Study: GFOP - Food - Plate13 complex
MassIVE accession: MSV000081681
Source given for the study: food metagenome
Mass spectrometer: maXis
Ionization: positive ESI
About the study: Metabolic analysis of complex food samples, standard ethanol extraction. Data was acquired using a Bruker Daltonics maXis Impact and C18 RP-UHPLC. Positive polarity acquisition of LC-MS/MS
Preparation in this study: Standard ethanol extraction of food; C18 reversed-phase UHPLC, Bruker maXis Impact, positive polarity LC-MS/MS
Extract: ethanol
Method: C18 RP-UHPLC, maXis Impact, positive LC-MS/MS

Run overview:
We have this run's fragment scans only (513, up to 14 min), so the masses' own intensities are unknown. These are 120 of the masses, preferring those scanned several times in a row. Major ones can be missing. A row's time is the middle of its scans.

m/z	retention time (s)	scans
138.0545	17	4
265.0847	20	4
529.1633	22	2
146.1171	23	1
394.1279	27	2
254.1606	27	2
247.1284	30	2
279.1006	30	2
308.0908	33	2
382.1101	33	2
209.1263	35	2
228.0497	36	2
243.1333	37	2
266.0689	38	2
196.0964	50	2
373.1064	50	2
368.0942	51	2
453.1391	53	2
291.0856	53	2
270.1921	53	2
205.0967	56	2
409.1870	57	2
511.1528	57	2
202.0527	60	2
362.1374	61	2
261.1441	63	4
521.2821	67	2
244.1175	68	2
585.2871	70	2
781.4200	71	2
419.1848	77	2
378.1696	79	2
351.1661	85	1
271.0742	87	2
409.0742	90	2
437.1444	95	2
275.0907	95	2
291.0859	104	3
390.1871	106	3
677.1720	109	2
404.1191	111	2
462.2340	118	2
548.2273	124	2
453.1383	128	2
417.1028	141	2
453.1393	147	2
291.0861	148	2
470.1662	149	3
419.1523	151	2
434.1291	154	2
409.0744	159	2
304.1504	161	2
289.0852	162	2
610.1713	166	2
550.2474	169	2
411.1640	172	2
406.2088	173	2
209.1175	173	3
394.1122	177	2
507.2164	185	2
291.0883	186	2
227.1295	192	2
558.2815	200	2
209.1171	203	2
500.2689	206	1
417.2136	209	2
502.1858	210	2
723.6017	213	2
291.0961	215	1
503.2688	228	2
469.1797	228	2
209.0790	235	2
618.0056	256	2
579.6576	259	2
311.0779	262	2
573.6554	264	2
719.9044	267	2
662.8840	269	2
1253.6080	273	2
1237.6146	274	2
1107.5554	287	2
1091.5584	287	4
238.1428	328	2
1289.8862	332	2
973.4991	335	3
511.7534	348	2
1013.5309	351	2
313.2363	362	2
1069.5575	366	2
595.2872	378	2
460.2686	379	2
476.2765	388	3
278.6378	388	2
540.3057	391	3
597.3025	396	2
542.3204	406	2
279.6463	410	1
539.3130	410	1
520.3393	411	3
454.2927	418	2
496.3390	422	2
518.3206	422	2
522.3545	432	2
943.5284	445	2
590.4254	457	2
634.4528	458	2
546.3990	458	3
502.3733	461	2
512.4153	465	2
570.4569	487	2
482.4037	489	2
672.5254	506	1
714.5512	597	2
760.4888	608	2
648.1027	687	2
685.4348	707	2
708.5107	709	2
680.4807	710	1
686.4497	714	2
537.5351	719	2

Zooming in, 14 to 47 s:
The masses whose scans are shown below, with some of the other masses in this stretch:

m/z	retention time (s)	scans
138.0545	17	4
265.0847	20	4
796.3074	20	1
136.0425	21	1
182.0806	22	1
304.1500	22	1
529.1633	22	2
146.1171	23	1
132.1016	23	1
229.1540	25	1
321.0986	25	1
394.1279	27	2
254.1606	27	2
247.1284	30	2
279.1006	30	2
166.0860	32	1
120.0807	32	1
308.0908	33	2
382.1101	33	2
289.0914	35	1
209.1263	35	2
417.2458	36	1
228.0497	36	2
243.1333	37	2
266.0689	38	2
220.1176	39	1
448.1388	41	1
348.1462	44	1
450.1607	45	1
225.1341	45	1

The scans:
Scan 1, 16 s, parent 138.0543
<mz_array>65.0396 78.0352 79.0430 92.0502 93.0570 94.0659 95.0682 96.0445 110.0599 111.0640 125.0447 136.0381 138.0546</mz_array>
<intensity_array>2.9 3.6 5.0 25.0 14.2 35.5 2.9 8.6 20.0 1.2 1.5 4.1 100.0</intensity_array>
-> The ion is C7H8NO2+. Estimated probability 1.00. Likely class: Pyridines and derivatives.
Peak formulas, by exact mass: 65.0396 = C5H5+ (C2H3NO2 lost); 92.0502 = C6H6N+ (CH2O2 lost); 93.0570 = C6H7N+•; 94.0659 = C6H8N+ (CO2 lost); 96.0445 = C5H6NO+ (C2H2O lost); 110.0599 = C6H8NO+ (CO lost); 138.0546 = C7H8NO2+ (precursor)

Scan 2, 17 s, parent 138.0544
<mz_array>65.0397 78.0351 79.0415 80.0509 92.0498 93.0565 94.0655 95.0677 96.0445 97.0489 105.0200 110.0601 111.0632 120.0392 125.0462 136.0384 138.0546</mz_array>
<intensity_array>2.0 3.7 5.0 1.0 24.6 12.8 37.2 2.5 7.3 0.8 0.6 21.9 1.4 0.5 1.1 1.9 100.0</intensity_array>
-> The ion is C7H8NO2+. Estimated probability 1.00.
Peak formulas, by exact mass: 79.0415 = C5H5N+•; 92.0498 = C6H6N+ (CH2O2 lost); 93.0565 = C6H7N+•; 94.0655 = C6H8N+ (CO2 lost); 96.0445 = C5H6NO+ (C2H2O lost); 110.0601 = C6H8NO+ (CO lost); 138.0546 = C7H8NO2+ (precursor)

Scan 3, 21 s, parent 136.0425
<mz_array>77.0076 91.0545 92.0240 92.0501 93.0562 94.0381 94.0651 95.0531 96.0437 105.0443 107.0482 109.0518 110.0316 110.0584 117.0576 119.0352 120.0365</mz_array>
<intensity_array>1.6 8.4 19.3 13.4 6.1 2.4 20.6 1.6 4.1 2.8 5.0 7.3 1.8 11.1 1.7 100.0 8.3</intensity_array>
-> No formula scored well. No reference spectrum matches.

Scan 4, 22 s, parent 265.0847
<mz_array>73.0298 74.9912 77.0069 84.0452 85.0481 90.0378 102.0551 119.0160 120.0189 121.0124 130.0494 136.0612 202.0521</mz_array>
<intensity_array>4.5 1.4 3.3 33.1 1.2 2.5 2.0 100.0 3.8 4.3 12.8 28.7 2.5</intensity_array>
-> Likely Glutamyl-S-methylcysteine, CSCC(NC(=O)CCC(N)C(=O)O)C(=O)O (C9H16N2O5S, [M+H]+). Estimated probability 0.71. Likely class: Carboxylic acids and derivatives.
Candidates for C9H16N2O5S [M+H]+, with the chance of each: 71% Glutamyl-S-methylcysteine, CSCC(NC(=O)CCC(N)C(=O)O)C(=O)O; 29% other
Peak formulas, by exact mass: 84.0452 = C4H6NO+ (C5H11NO4S lost); 119.0160 = C4H7O2S+ from *C(CSC)C(=O)O; 121.0124 = C3H5O5+ (C6H12N2S lost); 130.0494 = C5H8NO3+ from *C(=O)CCC(N)C(=O)O; 136.0612 = C4H10NO4+ (C5H7NOS lost)

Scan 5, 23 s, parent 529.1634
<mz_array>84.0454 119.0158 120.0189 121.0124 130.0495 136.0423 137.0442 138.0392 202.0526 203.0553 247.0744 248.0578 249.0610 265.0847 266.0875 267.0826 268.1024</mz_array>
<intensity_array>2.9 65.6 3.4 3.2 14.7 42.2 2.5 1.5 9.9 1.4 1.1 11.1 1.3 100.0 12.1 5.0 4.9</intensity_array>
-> Elutes with scan 4, and the two masses fit one molecule, C9H16N2O5S, as [M+H]+ there and [2M+H]+ here. So this ion is probably C18H33N4O10S2+.
Peak formulas, by exact mass: 119.0158 = C4H7O2S+; 130.0495 = C5H8NO3+; 136.0423 = C4H10NO2S+; 202.0526 = C8H12NO3S+; 248.0578 = C9H14NO5S+

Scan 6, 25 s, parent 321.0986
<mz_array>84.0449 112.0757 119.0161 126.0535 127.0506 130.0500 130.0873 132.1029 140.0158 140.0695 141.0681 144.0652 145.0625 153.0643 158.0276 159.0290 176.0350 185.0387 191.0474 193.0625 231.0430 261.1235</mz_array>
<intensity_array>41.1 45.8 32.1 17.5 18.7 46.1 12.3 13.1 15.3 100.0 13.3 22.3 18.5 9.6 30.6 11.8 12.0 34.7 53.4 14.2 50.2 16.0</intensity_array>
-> By mass alone: 130.0500 C5H8NO3+, 84.0449 C4H6NO+. No formula scored well. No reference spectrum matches.

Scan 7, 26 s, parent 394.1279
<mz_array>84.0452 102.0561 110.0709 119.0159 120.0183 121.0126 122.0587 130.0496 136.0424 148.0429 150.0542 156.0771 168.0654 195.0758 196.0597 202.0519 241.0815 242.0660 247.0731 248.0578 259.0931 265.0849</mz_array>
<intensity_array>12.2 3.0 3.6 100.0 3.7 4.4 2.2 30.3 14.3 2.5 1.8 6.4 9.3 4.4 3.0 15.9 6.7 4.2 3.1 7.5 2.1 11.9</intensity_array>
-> Likely CSCC(NC(=O)CCC(NC(=O)CCC(N)C(=O)O)C(=O)O)C(=O)O (C14H23N3O8S, [M+H]+). Estimated probability 0.76. Likely class: Carboxylic acids and derivatives.
Candidates for C14H23N3O8S [M+H]+, with the chance of each: 76% CSCC(NC(=O)CCC(NC(=O)CCC(N)C(=O)O)C(=O)O)C(=O)O; 24% other
Peak formulas, by exact mass: 84.0452 = C4H6NO+; 119.0159 = C4H7O2S+ from *C(CSC)C(=O)O; 121.0126 = C3H5O5+; 130.0496 = C5H8NO3+ from *C(=O)CCC(N)C(=O)O; 136.0424 = C4H10NO2S+ from *NC(CSC)C(=O)O; 156.0771 = C6H10N3O2+; 168.0654 = C8H10NO3+; 195.0758 = C9H11N2O3+ (C5H13NO5S lost); 202.0519 = C8H12NO3S+ (C6H12N2O5 lost); 241.0815 = C10H13N2O5+ (C4H11NO3S lost); 242.0660 = C10H12NO6+ (C4H12N2O2S lost); 248.0578 = C9H14NO5S+ from *C(CCC(=O)NC(CSC)C(=O)O)C(=O)O; 265.0849 = C9H17N2O5S+ from *NC(CCC(=O)NC(CSC)C(=O)O)C(=O)O

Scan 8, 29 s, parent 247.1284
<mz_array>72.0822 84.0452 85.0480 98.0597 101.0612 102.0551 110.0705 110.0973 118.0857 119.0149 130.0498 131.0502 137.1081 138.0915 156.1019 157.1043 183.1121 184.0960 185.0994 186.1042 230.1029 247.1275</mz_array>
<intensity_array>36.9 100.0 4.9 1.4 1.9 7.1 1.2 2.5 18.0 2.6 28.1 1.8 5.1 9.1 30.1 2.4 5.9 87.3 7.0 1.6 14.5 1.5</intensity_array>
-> [M+H]+ of C10H18N2O5; best candidate, uncertain: gamma-glutamylvaline, CC(C)C(NC(=O)CCC(N)C(=O)O)C(=O)O. Estimated probability 0.56.
Candidates for C10H18N2O5 [M+H]+, with the chance of each: 56% gamma-glutamylvaline, CC(C)C(NC(=O)CCC(N)C(=O)O)C(=O)O; 4% 2-amino-5-[[(1S)-1-carboxybutyl]amino]-5-oxopentanoic acid, CCCC(NC(=O)CCC(N)C(=O)O)C(=O)O; 3% H-glu-val-oh, CC(C)C(NC(=O)C(N)CCC(=O)O)C(=O)O; 37% other
Peak formulas, by exact mass: 84.0452 = C4H6NO+ (C6H13NO4 lost); 102.0551 = C4H8NO2+ (C6H11NO3 lost); 118.0857 = C5H12NO2+ (C5H7NO3 lost); 130.0498 = C5H8NO3+ (C5H11NO2 lost); 137.1081 = C8H13N2+ (C2H6O5 lost); 138.0915 = C8H12NO+ (C2H7NO4 lost); 156.1019 = C8H14NO2+ (C2H5NO3 lost); 183.1121 = C9H15N2O2+ (CH2O2 + H2O lost); 184.0960 = C9H14NO3+ (CH5NO2 lost); 230.1029 = C10H16NO5+ (NH3 lost); 247.1275 = C10H19N2O5+ (precursor)

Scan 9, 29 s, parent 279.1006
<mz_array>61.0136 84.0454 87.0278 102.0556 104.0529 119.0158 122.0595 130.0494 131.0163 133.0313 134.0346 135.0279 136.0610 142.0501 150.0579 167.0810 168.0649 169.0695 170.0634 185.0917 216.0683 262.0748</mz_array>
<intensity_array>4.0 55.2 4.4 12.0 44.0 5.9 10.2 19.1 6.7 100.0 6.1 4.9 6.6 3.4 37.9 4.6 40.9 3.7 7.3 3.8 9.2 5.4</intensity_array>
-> [M+H]+ of C10H18N2O5S. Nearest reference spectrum gamma-Glutamylmethionine, CSCCC(NC(=O)CCC(N)C(=O)O)C(=O)O; the fit is partial, so an isomer is as likely.
Peak formulas, by exact mass: 84.0454 = C4H6NO+ (C6H13NO4S lost); 102.0556 = C4H8NO2+ (C6H11NO3S lost); 104.0529 = C4H10NS+ (C6H9NO5 lost); 122.0595 = C7H8NO+; 130.0494 = C5H8NO3+ (C5H11NO2S lost); 131.0163 = C5H7O2S+ (C5H12N2O3 lost); 133.0313 = C5H9O2S+ (C5H10N2O3 lost); 150.0579 = C5H12NO2S+ (C5H7NO3 lost); 168.0649 = C8H10NO3+; 170.0634 = C8H12NOS+ (C2H7NO4 lost); 216.0683 = C9H14NO3S+ (CH5NO2 lost); 262.0748 = C10H16NO5S+ (NH3 lost)

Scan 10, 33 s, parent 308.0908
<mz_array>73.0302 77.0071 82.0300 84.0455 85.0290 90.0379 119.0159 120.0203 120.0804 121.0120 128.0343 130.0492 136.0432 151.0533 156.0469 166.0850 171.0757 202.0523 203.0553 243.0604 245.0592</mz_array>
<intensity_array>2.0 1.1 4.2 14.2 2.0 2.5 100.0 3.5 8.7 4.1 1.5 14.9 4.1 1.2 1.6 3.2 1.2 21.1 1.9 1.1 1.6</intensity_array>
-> Ion C10H18N3O6S+, likely [M+H]+ of C10H17N3O6S; structure open. Estimated probability 0.94.
Candidates for C10H17N3O6S [M+H]+, with the chance of each: 15% CSCC(NC(=O)CCC(NC(N)=O)C(=O)O)C(=O)O (in silico); 85% other
Peak formulas, by exact mass: 119.0159 = C4H7O2S+ (C6H11N3O4 lost); 120.0804 = C8H10N+ (C2H8N2O6S lost); 130.0492 = C5H8NO3+ (C5H10N2O3S lost); 136.0432 = C4H10NO2S+ (C6H8N2O4 lost); 202.0523 = C8H12NO3S+ (C2H6N2O3 lost)

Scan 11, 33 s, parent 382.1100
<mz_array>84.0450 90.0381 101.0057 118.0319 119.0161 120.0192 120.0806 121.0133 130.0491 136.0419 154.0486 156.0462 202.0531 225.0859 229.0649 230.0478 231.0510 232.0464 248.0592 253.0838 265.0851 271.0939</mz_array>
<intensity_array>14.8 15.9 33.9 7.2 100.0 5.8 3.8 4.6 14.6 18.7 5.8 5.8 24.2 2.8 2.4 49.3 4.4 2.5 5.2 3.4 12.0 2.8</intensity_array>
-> Ion C13H24N3O6S2+, likely [M+H]+ of C13H23N3O6S2; structure open. Estimated probability 0.74.
Candidates for C13H23N3O6S2 [M+H]+, with the chance of each: 10% CSCC(N)C(=O)NC(CCC(=O)NC(CSC)C(=O)O)C(=O)O (in silico); 90% other
Peak formulas, by exact mass: 84.0450 = C4H6NO+; 90.0381 = C3H8NS+; 101.0057 = C4H5OS+; 118.0319 = C4H8NOS+; 119.0161 = C4H7O2S+; 130.0491 = C5H8NO3+; 136.0419 = C4H10NO2S+; 154.0486 = C7H8NO3+; 202.0531 = C8H12NO3S+ (C5H12N2O3S lost); 230.0478 = C9H12NO4S+ (C4H12N2O2S lost); 248.0592 = C9H14NO5S+ (C4H10N2OS lost); 265.0851 = C9H17N2O5S+ (C4H7NOS lost)

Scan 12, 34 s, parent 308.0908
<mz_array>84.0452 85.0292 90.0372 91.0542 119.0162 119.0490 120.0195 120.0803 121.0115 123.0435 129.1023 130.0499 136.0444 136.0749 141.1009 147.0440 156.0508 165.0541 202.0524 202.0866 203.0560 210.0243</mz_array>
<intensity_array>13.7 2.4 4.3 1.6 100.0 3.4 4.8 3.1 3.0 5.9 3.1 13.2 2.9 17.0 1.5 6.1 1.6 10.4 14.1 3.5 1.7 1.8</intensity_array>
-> Ion C10H18N3O6S+, likely [M+H]+ of C10H17N3O6S; structure open. Estimated probability 0.92.
Candidates for C10H17N3O6S [M+H]+, with the chance of each: 15% CSCC(NC(=O)CCC(NC(N)=O)C(=O)O)C(=O)O (in silico); 85% other
Peak formulas, by exact mass: 84.0452 = C4H6NO+; 90.0372 = C3H8NS+; 119.0162 = C4H7O2S+ (C6H11N3O4 lost); 123.0435 = C7H7O2+ (C3H11N3O4S lost); 130.0499 = C5H8NO3+ (C5H10N2O3S lost); 136.0749 = C8H10NO+ (C2H8N2O5S lost); 147.0440 = C9H7O2+; 165.0541 = C9H9O3+; 202.0524 = C8H12NO3S+ (C2H6N2O3 lost)

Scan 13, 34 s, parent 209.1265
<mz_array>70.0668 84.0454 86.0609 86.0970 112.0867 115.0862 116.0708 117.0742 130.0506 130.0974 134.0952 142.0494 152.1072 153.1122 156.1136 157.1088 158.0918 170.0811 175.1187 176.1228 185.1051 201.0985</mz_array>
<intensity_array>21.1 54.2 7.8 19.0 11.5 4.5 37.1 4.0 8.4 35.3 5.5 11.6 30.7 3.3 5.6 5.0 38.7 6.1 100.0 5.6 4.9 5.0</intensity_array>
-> Tentative composition C11H17N2O2+. The call may need more than this one scan. Much of the strong signal is not assigned to this ion.

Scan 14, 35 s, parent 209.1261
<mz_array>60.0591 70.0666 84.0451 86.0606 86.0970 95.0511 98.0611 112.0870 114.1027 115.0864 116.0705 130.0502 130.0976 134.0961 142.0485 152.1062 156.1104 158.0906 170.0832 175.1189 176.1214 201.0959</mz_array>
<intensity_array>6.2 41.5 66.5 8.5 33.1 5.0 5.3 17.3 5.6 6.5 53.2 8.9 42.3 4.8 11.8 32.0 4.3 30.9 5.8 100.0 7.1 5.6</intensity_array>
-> By mass alone: 116.0705 C5H10NO2+, 115.0864 C5H11N2O+, 86.0970 C5H12N+, 86.0606 C4H8NO+, 84.0451 C4H6NO+. No formula scored well. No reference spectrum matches.

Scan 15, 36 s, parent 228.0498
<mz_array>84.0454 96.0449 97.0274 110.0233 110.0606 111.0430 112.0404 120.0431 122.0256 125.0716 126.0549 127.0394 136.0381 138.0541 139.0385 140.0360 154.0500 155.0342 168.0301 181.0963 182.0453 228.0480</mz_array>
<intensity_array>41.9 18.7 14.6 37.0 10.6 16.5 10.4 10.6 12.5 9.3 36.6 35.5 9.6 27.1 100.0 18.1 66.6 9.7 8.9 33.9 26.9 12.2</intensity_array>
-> Tentative composition C9H10NO6+. Estimated probability 0.76.
Peak formulas, by exact mass: 84.0454 = C4H6NO+ (C5H4O5 lost); 96.0449 = C5H6NO+ (C4H4O5 lost); 97.0274 = C5H5O2+ (C4H5NO4 lost); 110.0233 = C5H4NO2+ (C4H6O4 lost); 110.0606 = C6H8NO+ (C3H2O5 lost); 111.0430 = C6H7O2+ (C3H3NO4 lost); 120.0431 = C7H6NO+ (C2H4O5 lost); 126.0549 = C6H8NO2+ (C3H2O4 lost); 127.0394 = C6H7O3+ (C3H3NO3 lost); 136.0381 = C7H6NO2+ (C2H4O4 lost); 138.0541 = C7H8NO2+ (C2H2O4 lost); 139.0385 = C7H7O3+ (C2H3NO3 lost); 154.0500 = C7H8NO3+ (C2H2O3 lost); 155.0342 = C7H7O4+ (C2H3NO2 lost); 182.0453 = C8H8NO4+ (CH2O2 lost); 228.0480 = C9H10NO6+ (precursor)

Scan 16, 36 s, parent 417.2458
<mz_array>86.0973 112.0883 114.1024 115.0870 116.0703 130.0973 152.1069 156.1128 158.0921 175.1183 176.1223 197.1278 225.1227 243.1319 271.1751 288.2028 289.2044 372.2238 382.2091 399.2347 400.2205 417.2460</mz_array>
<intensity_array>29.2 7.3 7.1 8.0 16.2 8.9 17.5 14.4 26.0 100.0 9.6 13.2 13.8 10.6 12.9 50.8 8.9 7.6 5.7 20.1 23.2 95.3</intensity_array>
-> Ion C17H33N6O6+, likely [M+H]+ of C17H32N6O6; structure open. Estimated probability 0.87.
Peak formulas, by exact mass: 86.0973 = C5H12N+; 114.1024 = C5H12N3+; 115.0870 = C5H11N2O+; 116.0703 = C5H10NO2+; 130.0973 = C5H12N3O+; 152.1069 = C9H14NO+; 156.1128 = C7H14N3O+; 158.0921 = C6H12N3O2+; 175.1183 = C6H15N4O2+; 197.1278 = C10H17N2O2+; 225.1227 = C11H17N2O3+ (C6H16N4O3 lost); 271.1751 = C12H23N4O3+ (C5H10N2O3 lost); 288.2028 = C12H26N5O3+ (C5H7NO3 lost); 372.2238 = C16H30N5O5+ (CH3NO lost); 382.2091 = C17H28N5O5+ (H2O + NH3 lost); 399.2347 = C17H31N6O5+ (H2O lost); 400.2205 = C17H30N5O6+ (NH3 lost); 417.2460 = C17H33N6O6+ (precursor)

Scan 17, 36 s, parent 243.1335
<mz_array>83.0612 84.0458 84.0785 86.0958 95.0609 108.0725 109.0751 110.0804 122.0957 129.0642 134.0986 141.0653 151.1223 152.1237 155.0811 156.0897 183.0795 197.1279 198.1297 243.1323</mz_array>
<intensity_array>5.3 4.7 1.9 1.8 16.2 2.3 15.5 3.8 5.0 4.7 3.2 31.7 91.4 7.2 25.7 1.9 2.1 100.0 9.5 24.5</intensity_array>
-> Ion C11H19N2O4+, likely [M+H]+ of C11H18N2O4; structure open. Estimated probability 0.97. Likely class: Carboxylic acids and derivatives.
Candidates for C11H18N2O4 [M+H]+, with the chance of each: 11% CC(C)CC(NC(CCC#N)C(=O)O)C(=O)O (in silico); 3% CC(C)CC(NC1=NC(C(=O)O)CC1)C(=O)O (in silico); 86% other
Peak formulas, by exact mass: 83.0612 = C4H7N2+ (C7H12O4 lost); 95.0609 = C5H7N2+ (C6H12O4 lost); 109.0751 = C6H9N2+ (C5H10O4 lost); 122.0957 = C8H12N+ (C3H7NO4 lost); 141.0653 = C6H9N2O2+ (C5H10O2 lost); 151.1223 = C9H15N2+ (C2H4O4 lost); 155.0811 = C7H11N2O2+ (C4H8O2 lost); 197.1279 = C10H17N2O2+ (CH2O2 lost); 243.1323 = C11H19N2O4+ (precursor)

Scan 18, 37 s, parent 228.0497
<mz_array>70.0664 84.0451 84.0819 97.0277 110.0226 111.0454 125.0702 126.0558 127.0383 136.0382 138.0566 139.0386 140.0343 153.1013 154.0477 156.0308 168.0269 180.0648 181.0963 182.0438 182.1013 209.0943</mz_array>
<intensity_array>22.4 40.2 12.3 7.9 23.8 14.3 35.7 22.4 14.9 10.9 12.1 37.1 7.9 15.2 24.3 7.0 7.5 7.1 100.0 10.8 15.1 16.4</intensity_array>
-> Tentative composition C9H10NO6+. This scan alone may not settle the call.

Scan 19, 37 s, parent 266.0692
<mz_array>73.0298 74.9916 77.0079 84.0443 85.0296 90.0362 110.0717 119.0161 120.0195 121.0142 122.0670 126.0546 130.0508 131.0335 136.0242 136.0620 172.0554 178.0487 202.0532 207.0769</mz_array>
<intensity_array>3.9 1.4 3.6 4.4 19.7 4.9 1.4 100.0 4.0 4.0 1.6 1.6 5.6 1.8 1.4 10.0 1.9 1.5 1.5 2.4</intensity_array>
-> Ranked ion formulas (unconfirmed): C9H16NO6S+, score 0.12. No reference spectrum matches.

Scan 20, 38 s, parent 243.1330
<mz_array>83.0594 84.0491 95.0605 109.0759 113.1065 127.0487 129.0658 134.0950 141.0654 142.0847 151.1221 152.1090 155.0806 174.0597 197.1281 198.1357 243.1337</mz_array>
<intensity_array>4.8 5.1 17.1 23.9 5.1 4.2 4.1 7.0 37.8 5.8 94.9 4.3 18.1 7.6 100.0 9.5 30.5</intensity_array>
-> Ion C11H19N2O4+, likely [M+H]+ of C11H18N2O4; structure open. Estimated probability 0.96.
Candidates for C11H18N2O4 [M+H]+, with the chance of each: 11% CC(C)CC(NC(CCC#N)C(=O)O)C(=O)O (in silico); 3% CC(C)CC(NC1=NC(C(=O)O)CC1)C(=O)O (in silico); 86% other
Peak formulas, by exact mass: 83.0594 = C4H7N2+ (C7H12O4 lost); 95.0605 = C5H7N2+ (C6H12O4 lost); 109.0759 = C6H9N2+ (C5H10O4 lost); 113.1065 = C6H13N2+ (C5H6O4 lost); 129.0658 = C5H9N2O2+ (C6H10O2 lost); 141.0654 = C6H9N2O2+ (C5H10O2 lost); 151.1221 = C9H15N2+ (C2H4O4 lost); 155.0806 = C7H11N2O2+ (C4H8O2 lost); 197.1281 = C10H17N2O2+ (CH2O2 lost); 243.1337 = C11H19N2O4+ (precursor)

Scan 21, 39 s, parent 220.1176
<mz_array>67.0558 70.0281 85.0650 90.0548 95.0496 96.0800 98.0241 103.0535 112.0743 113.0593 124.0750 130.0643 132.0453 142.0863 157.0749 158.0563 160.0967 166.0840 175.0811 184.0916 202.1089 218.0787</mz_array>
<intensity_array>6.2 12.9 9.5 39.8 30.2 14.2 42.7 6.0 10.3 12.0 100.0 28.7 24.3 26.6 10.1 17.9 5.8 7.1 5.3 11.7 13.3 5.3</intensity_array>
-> pantothenic acid, CC(C)(CO)C(O)C(=O)NCCC(=O)O; C9H17NO5, [M+H]+. No standard was run. Estimated probability 0.92. Likely class: Organooxygen compounds.
Candidates for C9H17NO5 [M+H]+, with the chance of each: 92% pantothenic acid, CC(C)(CO)C(O)C(=O)NCCC(=O)O; 8% other
Peak formulas, by exact mass: 70.0281 = C3H4NO+ (C6H14O4 lost); 85.0650 = C5H9O+ (C4H9NO4 lost); 90.0548 = C3H8NO2+ (C6H10O3 lost); 95.0496 = C6H7O+; 96.0800 = C6H10N+ (C3H8O5 lost); 98.0241 = C4H4NO2+; 103.0535 = C8H7+; 113.0593 = C6H9O2+ (C3H9NO3 lost); 124.0750 = C7H10NO+; 130.0643 = C9H8N+; 142.0863 = C7H12NO2+ (C2H6O3 lost); 160.0967 = C7H14NO3+ from *CNC(=O)C(O)C(C)(C)CO

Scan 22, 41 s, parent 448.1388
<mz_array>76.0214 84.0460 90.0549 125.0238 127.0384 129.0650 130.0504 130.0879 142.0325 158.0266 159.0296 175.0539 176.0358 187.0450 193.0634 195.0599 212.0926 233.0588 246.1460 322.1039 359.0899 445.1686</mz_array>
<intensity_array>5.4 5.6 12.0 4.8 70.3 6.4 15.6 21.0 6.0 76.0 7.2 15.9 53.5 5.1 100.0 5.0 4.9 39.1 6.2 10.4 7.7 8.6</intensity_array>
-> Ion C17H26N3O9S+, likely [M+H]+ of C17H25N3O9S; structure open. Estimated probability 0.88.
Peak formulas, by exact mass: 76.0214 = C2H6NS+; 90.0549 = C3H8NO2+; 125.0238 = C6H5O3+; 127.0384 = C6H7O3+; 129.0650 = C5H9N2O2+; 130.0504 = C5H8NO3+; 142.0325 = C6H8NOS+; 158.0266 = C6H8NO2S+; 187.0450 = C4H11O8+; 195.0599 = C5H11N2O6+; 212.0926 = C10H14NO4+; 322.1039 = C14H16N3O6+; 359.0899 = C14H19N2O7S+ (C3H7NO2 lost)

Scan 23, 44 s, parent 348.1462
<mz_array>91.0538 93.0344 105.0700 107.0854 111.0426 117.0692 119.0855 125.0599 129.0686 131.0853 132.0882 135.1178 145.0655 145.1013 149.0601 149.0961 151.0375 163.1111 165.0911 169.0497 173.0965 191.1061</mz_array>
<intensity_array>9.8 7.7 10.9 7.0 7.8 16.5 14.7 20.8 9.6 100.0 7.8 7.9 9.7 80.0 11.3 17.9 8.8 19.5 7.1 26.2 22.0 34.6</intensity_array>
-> By mass alone: 145.1013 C11H13+, 131.0853 C10H11+, 125.0599 C7H9O2+, 119.0855 C9H11+, 117.0692 C9H9+, 107.0854 C8H11+, 105.0700 C8H9+, 93.0344 C6H5O+, 91.0538 C7H7+. No formula scored well. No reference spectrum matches.

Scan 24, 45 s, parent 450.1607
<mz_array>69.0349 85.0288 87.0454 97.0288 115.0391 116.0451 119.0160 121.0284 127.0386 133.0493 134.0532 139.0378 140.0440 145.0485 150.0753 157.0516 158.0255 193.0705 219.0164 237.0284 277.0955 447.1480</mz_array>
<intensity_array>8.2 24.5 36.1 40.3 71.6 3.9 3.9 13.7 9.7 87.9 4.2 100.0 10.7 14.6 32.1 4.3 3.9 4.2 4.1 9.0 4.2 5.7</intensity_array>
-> The ion is C18H28NO12+. Estimated probability 1.00.
Peak formulas, by exact mass: 85.0288 = C4H5O2+; 97.0288 = C5H5O2+; 115.0391 = C5H7O3+; 121.0284 = C7H5O2+; 127.0386 = C6H7O3+; 133.0493 = C5H9O4+; 139.0378 = C7H7O3+; 145.0485 = C6H9O4+; 150.0753 = C5H12NO4+; 193.0705 = C7H13O6+

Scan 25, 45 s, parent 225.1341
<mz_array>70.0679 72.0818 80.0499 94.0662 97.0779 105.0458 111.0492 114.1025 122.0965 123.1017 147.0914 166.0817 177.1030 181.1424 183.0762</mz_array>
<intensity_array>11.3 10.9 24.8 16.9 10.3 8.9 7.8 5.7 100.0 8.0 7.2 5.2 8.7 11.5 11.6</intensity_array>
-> Tentative composition C10H17N4O2+. The call may need more than this one scan. Estimated probability 0.69.
Peak formulas, by exact mass: 80.0499 = C5H6N+ (C5H11N3O2 lost); 114.1025 = C5H12N3+ (C5H5NO2 lost); 122.0965 = C8H12N+ (C2H5N3O2 lost); 147.0914 = C9H11N2+ (CH6N2O2 lost)

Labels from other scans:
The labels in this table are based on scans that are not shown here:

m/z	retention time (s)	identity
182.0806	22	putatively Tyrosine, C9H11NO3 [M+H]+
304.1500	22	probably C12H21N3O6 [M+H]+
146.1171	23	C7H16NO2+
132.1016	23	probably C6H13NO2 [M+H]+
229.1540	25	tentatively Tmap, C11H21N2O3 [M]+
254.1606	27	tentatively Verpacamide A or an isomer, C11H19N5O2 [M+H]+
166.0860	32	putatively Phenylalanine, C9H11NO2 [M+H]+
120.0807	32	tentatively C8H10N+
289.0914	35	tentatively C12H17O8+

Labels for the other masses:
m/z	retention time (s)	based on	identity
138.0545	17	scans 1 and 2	C7H8NO2+
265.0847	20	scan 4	likely Glutamyl-S-methylcysteine, C9H16N2O5S [M+H]+
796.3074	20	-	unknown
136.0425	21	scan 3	unknown
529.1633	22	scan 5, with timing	probably [2M+H]+ of the molecule that gives 265.0847 (likely Glutamyl-S-methylcysteine)
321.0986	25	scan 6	unknown
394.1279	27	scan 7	likely CSCC(NC(=O)CCC(NC(=O)CCC(N)C(=O)O)C(=O)O)C(=O)O, C14H23N3O8S [M+H]+
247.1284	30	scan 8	tentatively gamma-glutamylvaline, C10H18N2O5 [M+H]+
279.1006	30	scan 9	tentatively gamma-Glutamylmethionine or an isomer, C10H18N2O5S [M+H]+
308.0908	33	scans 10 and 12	probably C10H17N3O6S [M+H]+
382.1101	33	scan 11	probably C13H23N3O6S2 [M+H]+
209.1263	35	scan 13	tentatively C11H17N2O2+ (the spectrum may be mixed)
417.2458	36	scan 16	probably C17H32N6O6 [M+H]+
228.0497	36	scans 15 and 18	tentatively C9H10NO6+
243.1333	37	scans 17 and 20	probably C11H18N2O4 [M+H]+
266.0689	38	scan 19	unknown
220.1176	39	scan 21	pantothenic acid, C9H17NO5 [M+H]+
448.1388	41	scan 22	probably C17H25N3O9S [M+H]+
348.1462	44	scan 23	unknown
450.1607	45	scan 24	C18H28NO12+
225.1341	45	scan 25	tentatively C10H17N4O2+

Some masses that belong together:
- At 20 s, 2 masses probably come from one molecule, likely Glutamyl-S-methylcysteine (C9H16N2O5S): 265.0847 [M+H]+ and 529.1633 [2M+H]+.